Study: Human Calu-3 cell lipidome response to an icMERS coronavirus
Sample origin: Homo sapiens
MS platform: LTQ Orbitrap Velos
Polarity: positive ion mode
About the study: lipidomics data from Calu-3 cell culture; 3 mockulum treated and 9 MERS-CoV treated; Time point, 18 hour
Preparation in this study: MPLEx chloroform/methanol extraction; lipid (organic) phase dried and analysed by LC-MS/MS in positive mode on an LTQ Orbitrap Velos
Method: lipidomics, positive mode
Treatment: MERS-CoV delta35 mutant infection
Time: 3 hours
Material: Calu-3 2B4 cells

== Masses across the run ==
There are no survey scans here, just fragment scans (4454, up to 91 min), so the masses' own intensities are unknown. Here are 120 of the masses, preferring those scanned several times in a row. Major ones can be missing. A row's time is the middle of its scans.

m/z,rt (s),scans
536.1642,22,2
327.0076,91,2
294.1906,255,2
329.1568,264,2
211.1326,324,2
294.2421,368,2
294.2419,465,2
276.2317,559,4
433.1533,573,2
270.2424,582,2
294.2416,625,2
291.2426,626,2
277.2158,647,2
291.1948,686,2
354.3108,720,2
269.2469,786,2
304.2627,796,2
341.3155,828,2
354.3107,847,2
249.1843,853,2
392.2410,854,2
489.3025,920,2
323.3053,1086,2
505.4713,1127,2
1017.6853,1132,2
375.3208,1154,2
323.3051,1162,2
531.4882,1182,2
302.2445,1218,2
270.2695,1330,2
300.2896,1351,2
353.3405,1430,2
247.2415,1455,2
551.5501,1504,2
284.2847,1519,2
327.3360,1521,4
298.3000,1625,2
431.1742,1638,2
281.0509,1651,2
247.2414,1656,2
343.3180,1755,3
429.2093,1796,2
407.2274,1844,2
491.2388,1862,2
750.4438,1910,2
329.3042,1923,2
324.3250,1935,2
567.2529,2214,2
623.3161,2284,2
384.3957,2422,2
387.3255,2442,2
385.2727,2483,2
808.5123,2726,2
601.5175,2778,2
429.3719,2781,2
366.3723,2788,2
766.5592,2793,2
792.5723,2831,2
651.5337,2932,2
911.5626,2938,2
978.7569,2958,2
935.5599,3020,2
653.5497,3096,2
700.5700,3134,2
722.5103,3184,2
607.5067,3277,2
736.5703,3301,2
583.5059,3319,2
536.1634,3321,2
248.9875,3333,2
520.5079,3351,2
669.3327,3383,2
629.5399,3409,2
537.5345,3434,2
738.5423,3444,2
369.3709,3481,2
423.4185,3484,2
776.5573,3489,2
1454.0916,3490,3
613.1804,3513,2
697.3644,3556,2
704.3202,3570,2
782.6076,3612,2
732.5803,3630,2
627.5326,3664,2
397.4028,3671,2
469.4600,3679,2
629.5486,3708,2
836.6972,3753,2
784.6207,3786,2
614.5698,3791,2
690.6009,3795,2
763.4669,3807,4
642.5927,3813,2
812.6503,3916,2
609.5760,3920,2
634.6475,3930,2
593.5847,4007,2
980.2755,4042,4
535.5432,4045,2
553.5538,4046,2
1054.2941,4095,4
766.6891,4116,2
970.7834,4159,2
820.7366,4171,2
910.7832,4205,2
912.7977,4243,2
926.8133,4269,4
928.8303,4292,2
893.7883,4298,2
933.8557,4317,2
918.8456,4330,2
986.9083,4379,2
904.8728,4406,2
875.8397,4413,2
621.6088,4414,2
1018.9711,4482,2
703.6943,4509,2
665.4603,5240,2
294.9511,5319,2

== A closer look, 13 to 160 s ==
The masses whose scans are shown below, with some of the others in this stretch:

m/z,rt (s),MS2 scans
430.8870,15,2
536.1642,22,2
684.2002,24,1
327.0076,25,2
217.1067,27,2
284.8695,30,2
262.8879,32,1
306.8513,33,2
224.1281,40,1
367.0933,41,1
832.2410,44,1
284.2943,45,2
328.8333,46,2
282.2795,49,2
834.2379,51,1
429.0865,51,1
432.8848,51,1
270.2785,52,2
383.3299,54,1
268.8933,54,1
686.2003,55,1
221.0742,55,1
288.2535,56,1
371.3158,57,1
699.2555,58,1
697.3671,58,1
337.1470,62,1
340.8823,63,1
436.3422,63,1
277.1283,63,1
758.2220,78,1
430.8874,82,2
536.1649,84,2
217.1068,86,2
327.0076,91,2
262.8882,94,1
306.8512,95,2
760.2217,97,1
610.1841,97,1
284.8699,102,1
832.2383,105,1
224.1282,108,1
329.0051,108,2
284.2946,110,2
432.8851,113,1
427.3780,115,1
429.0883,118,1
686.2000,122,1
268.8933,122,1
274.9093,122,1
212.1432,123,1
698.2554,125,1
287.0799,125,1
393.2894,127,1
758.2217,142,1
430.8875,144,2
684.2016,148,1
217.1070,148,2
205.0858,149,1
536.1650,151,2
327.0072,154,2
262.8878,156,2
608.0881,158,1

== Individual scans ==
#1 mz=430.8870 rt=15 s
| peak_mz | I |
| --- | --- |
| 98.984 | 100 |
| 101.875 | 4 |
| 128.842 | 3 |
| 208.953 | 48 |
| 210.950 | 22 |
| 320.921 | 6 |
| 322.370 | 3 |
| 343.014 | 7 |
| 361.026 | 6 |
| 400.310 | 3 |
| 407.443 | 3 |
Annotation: Likely inorganic or metal-containing ion.

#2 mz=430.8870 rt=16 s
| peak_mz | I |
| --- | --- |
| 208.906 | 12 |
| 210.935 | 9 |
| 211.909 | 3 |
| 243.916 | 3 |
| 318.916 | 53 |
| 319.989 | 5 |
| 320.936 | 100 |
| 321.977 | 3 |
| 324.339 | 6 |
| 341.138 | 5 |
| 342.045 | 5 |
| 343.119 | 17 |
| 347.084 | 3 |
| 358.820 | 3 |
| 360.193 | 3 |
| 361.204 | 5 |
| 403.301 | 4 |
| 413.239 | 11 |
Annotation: Likely inorganic or metal-containing ion. This scan alone may not settle the call.

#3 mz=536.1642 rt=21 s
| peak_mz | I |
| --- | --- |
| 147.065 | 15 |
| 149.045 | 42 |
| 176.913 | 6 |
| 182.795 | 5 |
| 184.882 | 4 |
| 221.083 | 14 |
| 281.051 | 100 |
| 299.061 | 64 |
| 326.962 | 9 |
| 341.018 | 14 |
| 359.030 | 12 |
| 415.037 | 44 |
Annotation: By mass alone: 149.045 C5H9O5+, 147.065 C6H11O4+.

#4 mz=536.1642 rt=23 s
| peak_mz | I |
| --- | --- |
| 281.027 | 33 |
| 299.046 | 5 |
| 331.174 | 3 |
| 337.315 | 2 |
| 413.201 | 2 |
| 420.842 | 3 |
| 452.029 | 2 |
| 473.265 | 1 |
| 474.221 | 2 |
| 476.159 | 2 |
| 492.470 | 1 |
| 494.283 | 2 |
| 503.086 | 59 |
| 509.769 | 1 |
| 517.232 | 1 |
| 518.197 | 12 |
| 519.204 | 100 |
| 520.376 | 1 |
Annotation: Likely siloxane background ion. This scan alone may not settle the call.

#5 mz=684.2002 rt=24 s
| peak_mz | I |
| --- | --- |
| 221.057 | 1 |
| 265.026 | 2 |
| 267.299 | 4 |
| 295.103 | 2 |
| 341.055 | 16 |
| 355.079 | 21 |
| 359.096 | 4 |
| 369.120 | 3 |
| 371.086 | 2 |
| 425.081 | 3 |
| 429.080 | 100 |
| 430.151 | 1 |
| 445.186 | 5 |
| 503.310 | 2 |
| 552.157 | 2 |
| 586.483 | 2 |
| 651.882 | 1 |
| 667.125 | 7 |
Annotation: Likely siloxane background ion. This scan alone may not settle the call.

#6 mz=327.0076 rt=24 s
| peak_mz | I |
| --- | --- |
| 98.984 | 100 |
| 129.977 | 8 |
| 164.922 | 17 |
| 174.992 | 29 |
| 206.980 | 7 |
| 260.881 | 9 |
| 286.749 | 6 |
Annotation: Best ion formula, uncertain: C9H19Cl3O4P+.
Ranked candidates for C9H18Cl3O4P [M+H]+:
20% Tris(1-chloro-2-propyl)phosphate, CC(CCl)OP(=O)(OC(C)CCl)OC(C)CCl
80% something else

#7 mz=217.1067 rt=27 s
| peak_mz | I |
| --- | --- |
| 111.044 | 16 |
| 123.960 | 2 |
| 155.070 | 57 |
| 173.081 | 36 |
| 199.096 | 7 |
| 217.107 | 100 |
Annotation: Best ion formula, uncertain: C10H17O5+. This spectrum alone may not be enough to confirm it.
Fragment ions:
m/z 217.107 precursor
m/z 199.096 C10H15O4+ (loss of H2O)
m/z 173.081 C8H13O4+ (loss of C2H4O)
m/z 155.070 C8H11O3+ (loss of C2H6O2)
m/z 111.044 C6H7O2+
Ranked candidates:
7% bis(2-hydroxyethyl) hexanedioate, O=C(CCCCC(=O)OCCO)OCCO as [M+H-H2O]+
7% Lactone G (AA-DEG), O=C1CCCCC(=O)OCCOCCO1 as [M+H]+
5% 6-[2-(2-hydroxyethoxy)ethoxy]-6-oxohexanoic acid, O=C(O)CCCCC(=O)OCCOCCO as [M+H-H2O]+
81% something else

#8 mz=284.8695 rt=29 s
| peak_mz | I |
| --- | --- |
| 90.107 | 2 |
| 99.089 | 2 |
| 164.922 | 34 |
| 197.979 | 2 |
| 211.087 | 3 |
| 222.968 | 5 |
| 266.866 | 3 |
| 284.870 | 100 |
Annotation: Likely inorganic or metal-containing ion.

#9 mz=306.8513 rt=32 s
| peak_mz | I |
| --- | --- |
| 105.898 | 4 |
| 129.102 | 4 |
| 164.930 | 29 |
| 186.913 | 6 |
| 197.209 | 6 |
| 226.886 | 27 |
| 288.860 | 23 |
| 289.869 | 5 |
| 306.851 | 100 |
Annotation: Likely inorganic or metal-containing ion. This scan alone may not settle the call.

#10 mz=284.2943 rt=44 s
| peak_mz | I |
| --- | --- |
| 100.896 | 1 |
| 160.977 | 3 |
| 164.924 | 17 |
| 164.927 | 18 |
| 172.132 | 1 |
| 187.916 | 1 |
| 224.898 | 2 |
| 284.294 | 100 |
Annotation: Best ion formula, uncertain: C18H38NO+.

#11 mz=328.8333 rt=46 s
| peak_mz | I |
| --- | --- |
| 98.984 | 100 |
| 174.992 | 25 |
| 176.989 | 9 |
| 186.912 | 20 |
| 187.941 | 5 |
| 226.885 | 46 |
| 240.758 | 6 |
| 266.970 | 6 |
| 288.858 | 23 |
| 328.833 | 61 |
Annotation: Likely inorganic or metal-containing ion.

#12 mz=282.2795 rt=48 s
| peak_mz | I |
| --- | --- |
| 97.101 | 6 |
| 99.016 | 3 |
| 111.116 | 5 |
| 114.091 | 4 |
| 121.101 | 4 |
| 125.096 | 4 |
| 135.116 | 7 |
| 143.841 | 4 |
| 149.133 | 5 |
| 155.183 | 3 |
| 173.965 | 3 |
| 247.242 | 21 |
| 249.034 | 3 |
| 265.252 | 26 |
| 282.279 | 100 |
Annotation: Mass differences fit NH3 to 265.252, H2O + NH3 to 247.242. Tentative formulas, best first: C18H36NO+ 0.60. If right, neutral C18H35NO, [M+H]+. Under C18H36NO+: peaks explained: 265.252 C18H33O+, 247.242 C18H31+, 149.133 C11H17+, 135.116 C10H15+, 125.096 C8H13O+, 121.101 C9H13+, 114.091 C6H12NO+, 111.116 C8H15+, 97.101 C7H13+.

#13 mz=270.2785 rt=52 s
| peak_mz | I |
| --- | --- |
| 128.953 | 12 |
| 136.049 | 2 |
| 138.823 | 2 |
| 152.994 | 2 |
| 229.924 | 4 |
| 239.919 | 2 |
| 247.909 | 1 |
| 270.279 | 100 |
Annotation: Best ion formula, uncertain: C17H36NO+. This scan alone may not settle the call.

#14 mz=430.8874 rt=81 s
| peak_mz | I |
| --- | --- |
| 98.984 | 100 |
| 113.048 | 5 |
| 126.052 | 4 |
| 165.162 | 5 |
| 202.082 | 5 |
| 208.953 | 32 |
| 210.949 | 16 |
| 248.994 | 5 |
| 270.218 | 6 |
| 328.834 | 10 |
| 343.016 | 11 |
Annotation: Likely inorganic or metal-containing ion.

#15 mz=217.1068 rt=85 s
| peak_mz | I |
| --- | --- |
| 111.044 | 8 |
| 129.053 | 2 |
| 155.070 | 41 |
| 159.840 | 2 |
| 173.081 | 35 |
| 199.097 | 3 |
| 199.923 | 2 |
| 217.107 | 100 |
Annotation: Best ion formula, uncertain: C10H17O5+. This spectrum alone may not be enough to confirm it.
Fragment ions:
m/z 217.107 precursor
m/z 173.081 C8H13O4+ (loss of C2H4O)
m/z 155.070 C8H11O3+ (loss of C2H6O2)
m/z 111.044 C6H7O2+
Ranked candidates:
7% bis(2-hydroxyethyl) hexanedioate, O=C(CCCCC(=O)OCCO)OCCO as [M+H-H2O]+
7% Lactone G (AA-DEG), O=C1CCCCC(=O)OCCOCCO1 as [M+H]+
5% 6-[2-(2-hydroxyethoxy)ethoxy]-6-oxohexanoic acid, O=C(O)CCCCC(=O)OCCOCCO as [M+H-H2O]+
81% something else

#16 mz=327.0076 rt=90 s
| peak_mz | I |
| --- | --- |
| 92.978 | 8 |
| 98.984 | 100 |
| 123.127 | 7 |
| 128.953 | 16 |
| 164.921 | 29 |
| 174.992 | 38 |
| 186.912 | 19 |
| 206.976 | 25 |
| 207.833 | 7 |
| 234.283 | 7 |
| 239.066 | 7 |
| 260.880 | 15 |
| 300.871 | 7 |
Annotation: Best ion formula, uncertain: C9H19Cl3O4P+. Class: Organic phosphoric acids and derivatives.
Ranked candidates for C9H18Cl3O4P [M+H]+:
20% Tris(1-chloro-2-propyl)phosphate, CC(CCl)OP(=O)(OC(C)CCl)OC(C)CCl
80% something else

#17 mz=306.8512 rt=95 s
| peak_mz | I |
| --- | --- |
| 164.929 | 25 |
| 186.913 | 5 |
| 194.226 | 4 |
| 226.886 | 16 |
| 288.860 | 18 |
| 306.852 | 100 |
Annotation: Likely inorganic or metal-containing ion. This scan alone may not settle the call.

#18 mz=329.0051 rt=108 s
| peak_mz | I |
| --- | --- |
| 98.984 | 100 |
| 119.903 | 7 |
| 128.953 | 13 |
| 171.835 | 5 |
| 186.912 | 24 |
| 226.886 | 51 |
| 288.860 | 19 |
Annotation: Likely inorganic or metal-containing ion.

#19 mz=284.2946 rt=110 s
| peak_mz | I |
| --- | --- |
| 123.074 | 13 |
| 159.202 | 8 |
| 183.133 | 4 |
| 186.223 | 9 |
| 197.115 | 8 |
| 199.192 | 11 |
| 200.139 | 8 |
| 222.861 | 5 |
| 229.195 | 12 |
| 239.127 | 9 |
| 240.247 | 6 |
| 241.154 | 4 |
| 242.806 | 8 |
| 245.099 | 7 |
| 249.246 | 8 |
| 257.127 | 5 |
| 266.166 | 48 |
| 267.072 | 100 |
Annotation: Best ion formula, uncertain: C18H38NO+.

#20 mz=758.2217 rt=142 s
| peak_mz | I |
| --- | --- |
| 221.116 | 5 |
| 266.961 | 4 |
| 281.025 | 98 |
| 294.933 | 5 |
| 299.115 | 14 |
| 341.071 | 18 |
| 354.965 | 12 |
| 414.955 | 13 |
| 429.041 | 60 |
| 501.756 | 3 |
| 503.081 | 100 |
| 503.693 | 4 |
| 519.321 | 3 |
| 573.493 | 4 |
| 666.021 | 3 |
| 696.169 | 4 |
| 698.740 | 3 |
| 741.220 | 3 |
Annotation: Likely siloxane background ion. This scan alone may not settle the call.

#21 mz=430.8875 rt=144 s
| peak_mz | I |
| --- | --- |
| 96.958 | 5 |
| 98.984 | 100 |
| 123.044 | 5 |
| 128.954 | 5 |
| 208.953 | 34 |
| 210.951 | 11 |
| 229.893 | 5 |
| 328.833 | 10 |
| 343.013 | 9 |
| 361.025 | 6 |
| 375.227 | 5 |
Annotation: Likely inorganic or metal-containing ion.

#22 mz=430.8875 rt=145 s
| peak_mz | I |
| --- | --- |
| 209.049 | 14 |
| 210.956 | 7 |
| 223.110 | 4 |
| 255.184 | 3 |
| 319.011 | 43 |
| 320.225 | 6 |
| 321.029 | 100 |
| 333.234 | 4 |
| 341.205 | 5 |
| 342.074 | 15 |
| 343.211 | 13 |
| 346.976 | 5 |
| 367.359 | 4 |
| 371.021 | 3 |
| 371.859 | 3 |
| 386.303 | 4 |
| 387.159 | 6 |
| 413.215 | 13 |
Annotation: Likely inorganic or metal-containing ion. This scan alone may not settle the call.

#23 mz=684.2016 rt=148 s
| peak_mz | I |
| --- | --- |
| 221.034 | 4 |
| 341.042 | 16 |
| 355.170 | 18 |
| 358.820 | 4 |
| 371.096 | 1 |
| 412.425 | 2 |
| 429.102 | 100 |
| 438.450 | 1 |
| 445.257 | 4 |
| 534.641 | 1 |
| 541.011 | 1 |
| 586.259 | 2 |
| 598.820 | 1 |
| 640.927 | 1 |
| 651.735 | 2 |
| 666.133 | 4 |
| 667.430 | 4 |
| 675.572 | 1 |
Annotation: Likely siloxane background ion. This scan alone may not settle the call.

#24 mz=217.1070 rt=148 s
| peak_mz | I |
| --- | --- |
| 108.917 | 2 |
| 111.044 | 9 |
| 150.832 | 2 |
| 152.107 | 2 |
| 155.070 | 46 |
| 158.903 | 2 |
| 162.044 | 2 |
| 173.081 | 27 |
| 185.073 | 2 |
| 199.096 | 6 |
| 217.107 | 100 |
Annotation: Mass differences fit H2O to 199.096. Tentative formulas, best first: C10H17O5+ 0.89. If right, neutral C10H16O5, [M+H]+. Under C10H17O5+: assigned product ions: 199.096 C10H15O4+, 173.081 C8H13O4+, 155.070 C8H11O3+, 111.044 C6H7O2+.

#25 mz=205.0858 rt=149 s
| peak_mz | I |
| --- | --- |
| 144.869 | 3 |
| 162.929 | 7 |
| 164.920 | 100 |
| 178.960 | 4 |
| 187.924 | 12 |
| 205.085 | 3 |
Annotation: Likely inorganic or metal-containing ion.

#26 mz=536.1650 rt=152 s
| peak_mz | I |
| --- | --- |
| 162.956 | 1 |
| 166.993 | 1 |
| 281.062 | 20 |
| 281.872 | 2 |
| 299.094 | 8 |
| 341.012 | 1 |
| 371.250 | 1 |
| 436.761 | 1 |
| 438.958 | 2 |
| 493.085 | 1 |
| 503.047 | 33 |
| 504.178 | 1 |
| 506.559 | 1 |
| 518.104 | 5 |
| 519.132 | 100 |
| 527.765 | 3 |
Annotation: Likely siloxane background ion. This scan alone may not settle the call.

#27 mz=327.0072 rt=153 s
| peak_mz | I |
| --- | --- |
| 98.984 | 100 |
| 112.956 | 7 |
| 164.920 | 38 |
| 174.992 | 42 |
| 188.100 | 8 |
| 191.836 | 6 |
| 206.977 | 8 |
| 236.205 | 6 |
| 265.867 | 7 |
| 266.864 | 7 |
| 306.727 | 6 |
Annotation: Best ion formula, uncertain: C9H19Cl3O4P+.
Ranked candidates for C9H18Cl3O4P [M+H]+:
20% Tris(1-chloro-2-propyl)phosphate, CC(CCl)OP(=O)(OC(C)CCl)OC(C)CCl
80% something else

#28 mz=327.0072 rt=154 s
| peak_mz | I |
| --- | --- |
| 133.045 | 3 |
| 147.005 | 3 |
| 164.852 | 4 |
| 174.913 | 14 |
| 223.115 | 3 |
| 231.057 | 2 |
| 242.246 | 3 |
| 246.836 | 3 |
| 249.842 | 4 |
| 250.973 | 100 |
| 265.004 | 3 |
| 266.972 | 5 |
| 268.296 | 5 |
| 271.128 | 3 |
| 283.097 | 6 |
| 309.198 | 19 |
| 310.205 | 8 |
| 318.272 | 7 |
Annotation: Best ion formula, uncertain: C9H19Cl3O4P+. This scan alone may not settle the call. Much of the strong signal is not assigned to this ion.

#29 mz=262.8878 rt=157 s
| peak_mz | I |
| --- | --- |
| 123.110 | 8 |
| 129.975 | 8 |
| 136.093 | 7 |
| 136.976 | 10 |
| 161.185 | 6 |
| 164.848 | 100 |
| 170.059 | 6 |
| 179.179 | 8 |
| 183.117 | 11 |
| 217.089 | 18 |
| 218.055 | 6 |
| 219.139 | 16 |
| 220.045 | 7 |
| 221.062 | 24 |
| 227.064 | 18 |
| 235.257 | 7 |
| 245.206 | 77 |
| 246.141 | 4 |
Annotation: Likely inorganic or metal-containing ion. This scan alone may not settle the call.

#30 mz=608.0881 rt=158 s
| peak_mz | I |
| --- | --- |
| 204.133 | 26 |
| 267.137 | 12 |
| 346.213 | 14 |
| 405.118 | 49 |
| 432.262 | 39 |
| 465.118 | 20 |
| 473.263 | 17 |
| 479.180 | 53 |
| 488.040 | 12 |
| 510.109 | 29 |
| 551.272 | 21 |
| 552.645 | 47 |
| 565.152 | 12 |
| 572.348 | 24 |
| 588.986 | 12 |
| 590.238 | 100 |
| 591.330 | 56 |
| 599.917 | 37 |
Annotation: Best ion formula, uncertain: C17H28N3O17P2+. This scan alone may not settle the call. Much of the strong signal is not assigned to this ion.

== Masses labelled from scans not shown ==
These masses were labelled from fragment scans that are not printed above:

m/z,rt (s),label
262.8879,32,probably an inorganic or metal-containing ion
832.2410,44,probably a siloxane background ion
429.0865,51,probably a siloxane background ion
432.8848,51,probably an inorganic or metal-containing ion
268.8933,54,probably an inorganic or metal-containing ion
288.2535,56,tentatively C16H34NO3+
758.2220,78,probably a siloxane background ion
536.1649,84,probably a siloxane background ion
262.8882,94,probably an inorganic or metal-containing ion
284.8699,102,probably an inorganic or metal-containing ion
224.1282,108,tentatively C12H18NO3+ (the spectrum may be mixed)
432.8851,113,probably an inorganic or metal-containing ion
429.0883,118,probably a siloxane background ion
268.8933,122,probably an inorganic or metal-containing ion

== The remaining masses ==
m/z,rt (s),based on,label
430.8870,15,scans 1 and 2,probably an inorganic or metal-containing ion
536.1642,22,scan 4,probably a siloxane background ion
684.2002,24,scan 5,probably a siloxane background ion
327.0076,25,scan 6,tentatively C9H19Cl3O4P+
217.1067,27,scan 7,tentatively C10H17O5+
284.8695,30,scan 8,probably an inorganic or metal-containing ion
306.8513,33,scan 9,probably an inorganic or metal-containing ion
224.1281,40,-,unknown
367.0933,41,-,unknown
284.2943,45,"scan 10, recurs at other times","tentatively C18H38NO+ (perhaps background, or a peak's tail)"
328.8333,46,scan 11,probably an inorganic or metal-containing ion
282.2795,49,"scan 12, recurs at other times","unknown (perhaps background, or a peak's tail)"
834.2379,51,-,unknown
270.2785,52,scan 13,tentatively C17H36NO+
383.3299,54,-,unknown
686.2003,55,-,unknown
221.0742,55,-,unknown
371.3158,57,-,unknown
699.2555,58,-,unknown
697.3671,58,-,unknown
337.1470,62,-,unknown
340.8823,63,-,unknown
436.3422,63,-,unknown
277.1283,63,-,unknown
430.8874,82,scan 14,probably an inorganic or metal-containing ion
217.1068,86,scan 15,tentatively C10H17O5+
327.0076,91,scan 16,tentatively C9H19Cl3O4P+
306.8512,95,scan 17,probably an inorganic or metal-containing ion
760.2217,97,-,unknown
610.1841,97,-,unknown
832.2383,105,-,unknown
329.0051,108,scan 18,probably an inorganic or metal-containing ion
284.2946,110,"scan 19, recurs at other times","tentatively C18H38NO+ (perhaps background, or a peak's tail)"
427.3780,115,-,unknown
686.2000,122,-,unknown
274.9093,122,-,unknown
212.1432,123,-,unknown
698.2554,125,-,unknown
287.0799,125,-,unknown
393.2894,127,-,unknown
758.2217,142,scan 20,probably a siloxane background ion
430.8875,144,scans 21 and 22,probably an inorganic or metal-containing ion
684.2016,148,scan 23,probably a siloxane background ion
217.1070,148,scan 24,unknown
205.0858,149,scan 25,probably an inorganic or metal-containing ion
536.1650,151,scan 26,probably a siloxane background ion
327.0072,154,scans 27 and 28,tentatively C9H19Cl3O4P+
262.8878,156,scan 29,probably an inorganic or metal-containing ion
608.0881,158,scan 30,tentatively C17H28N3O17P2+ (the spectrum may be mixed)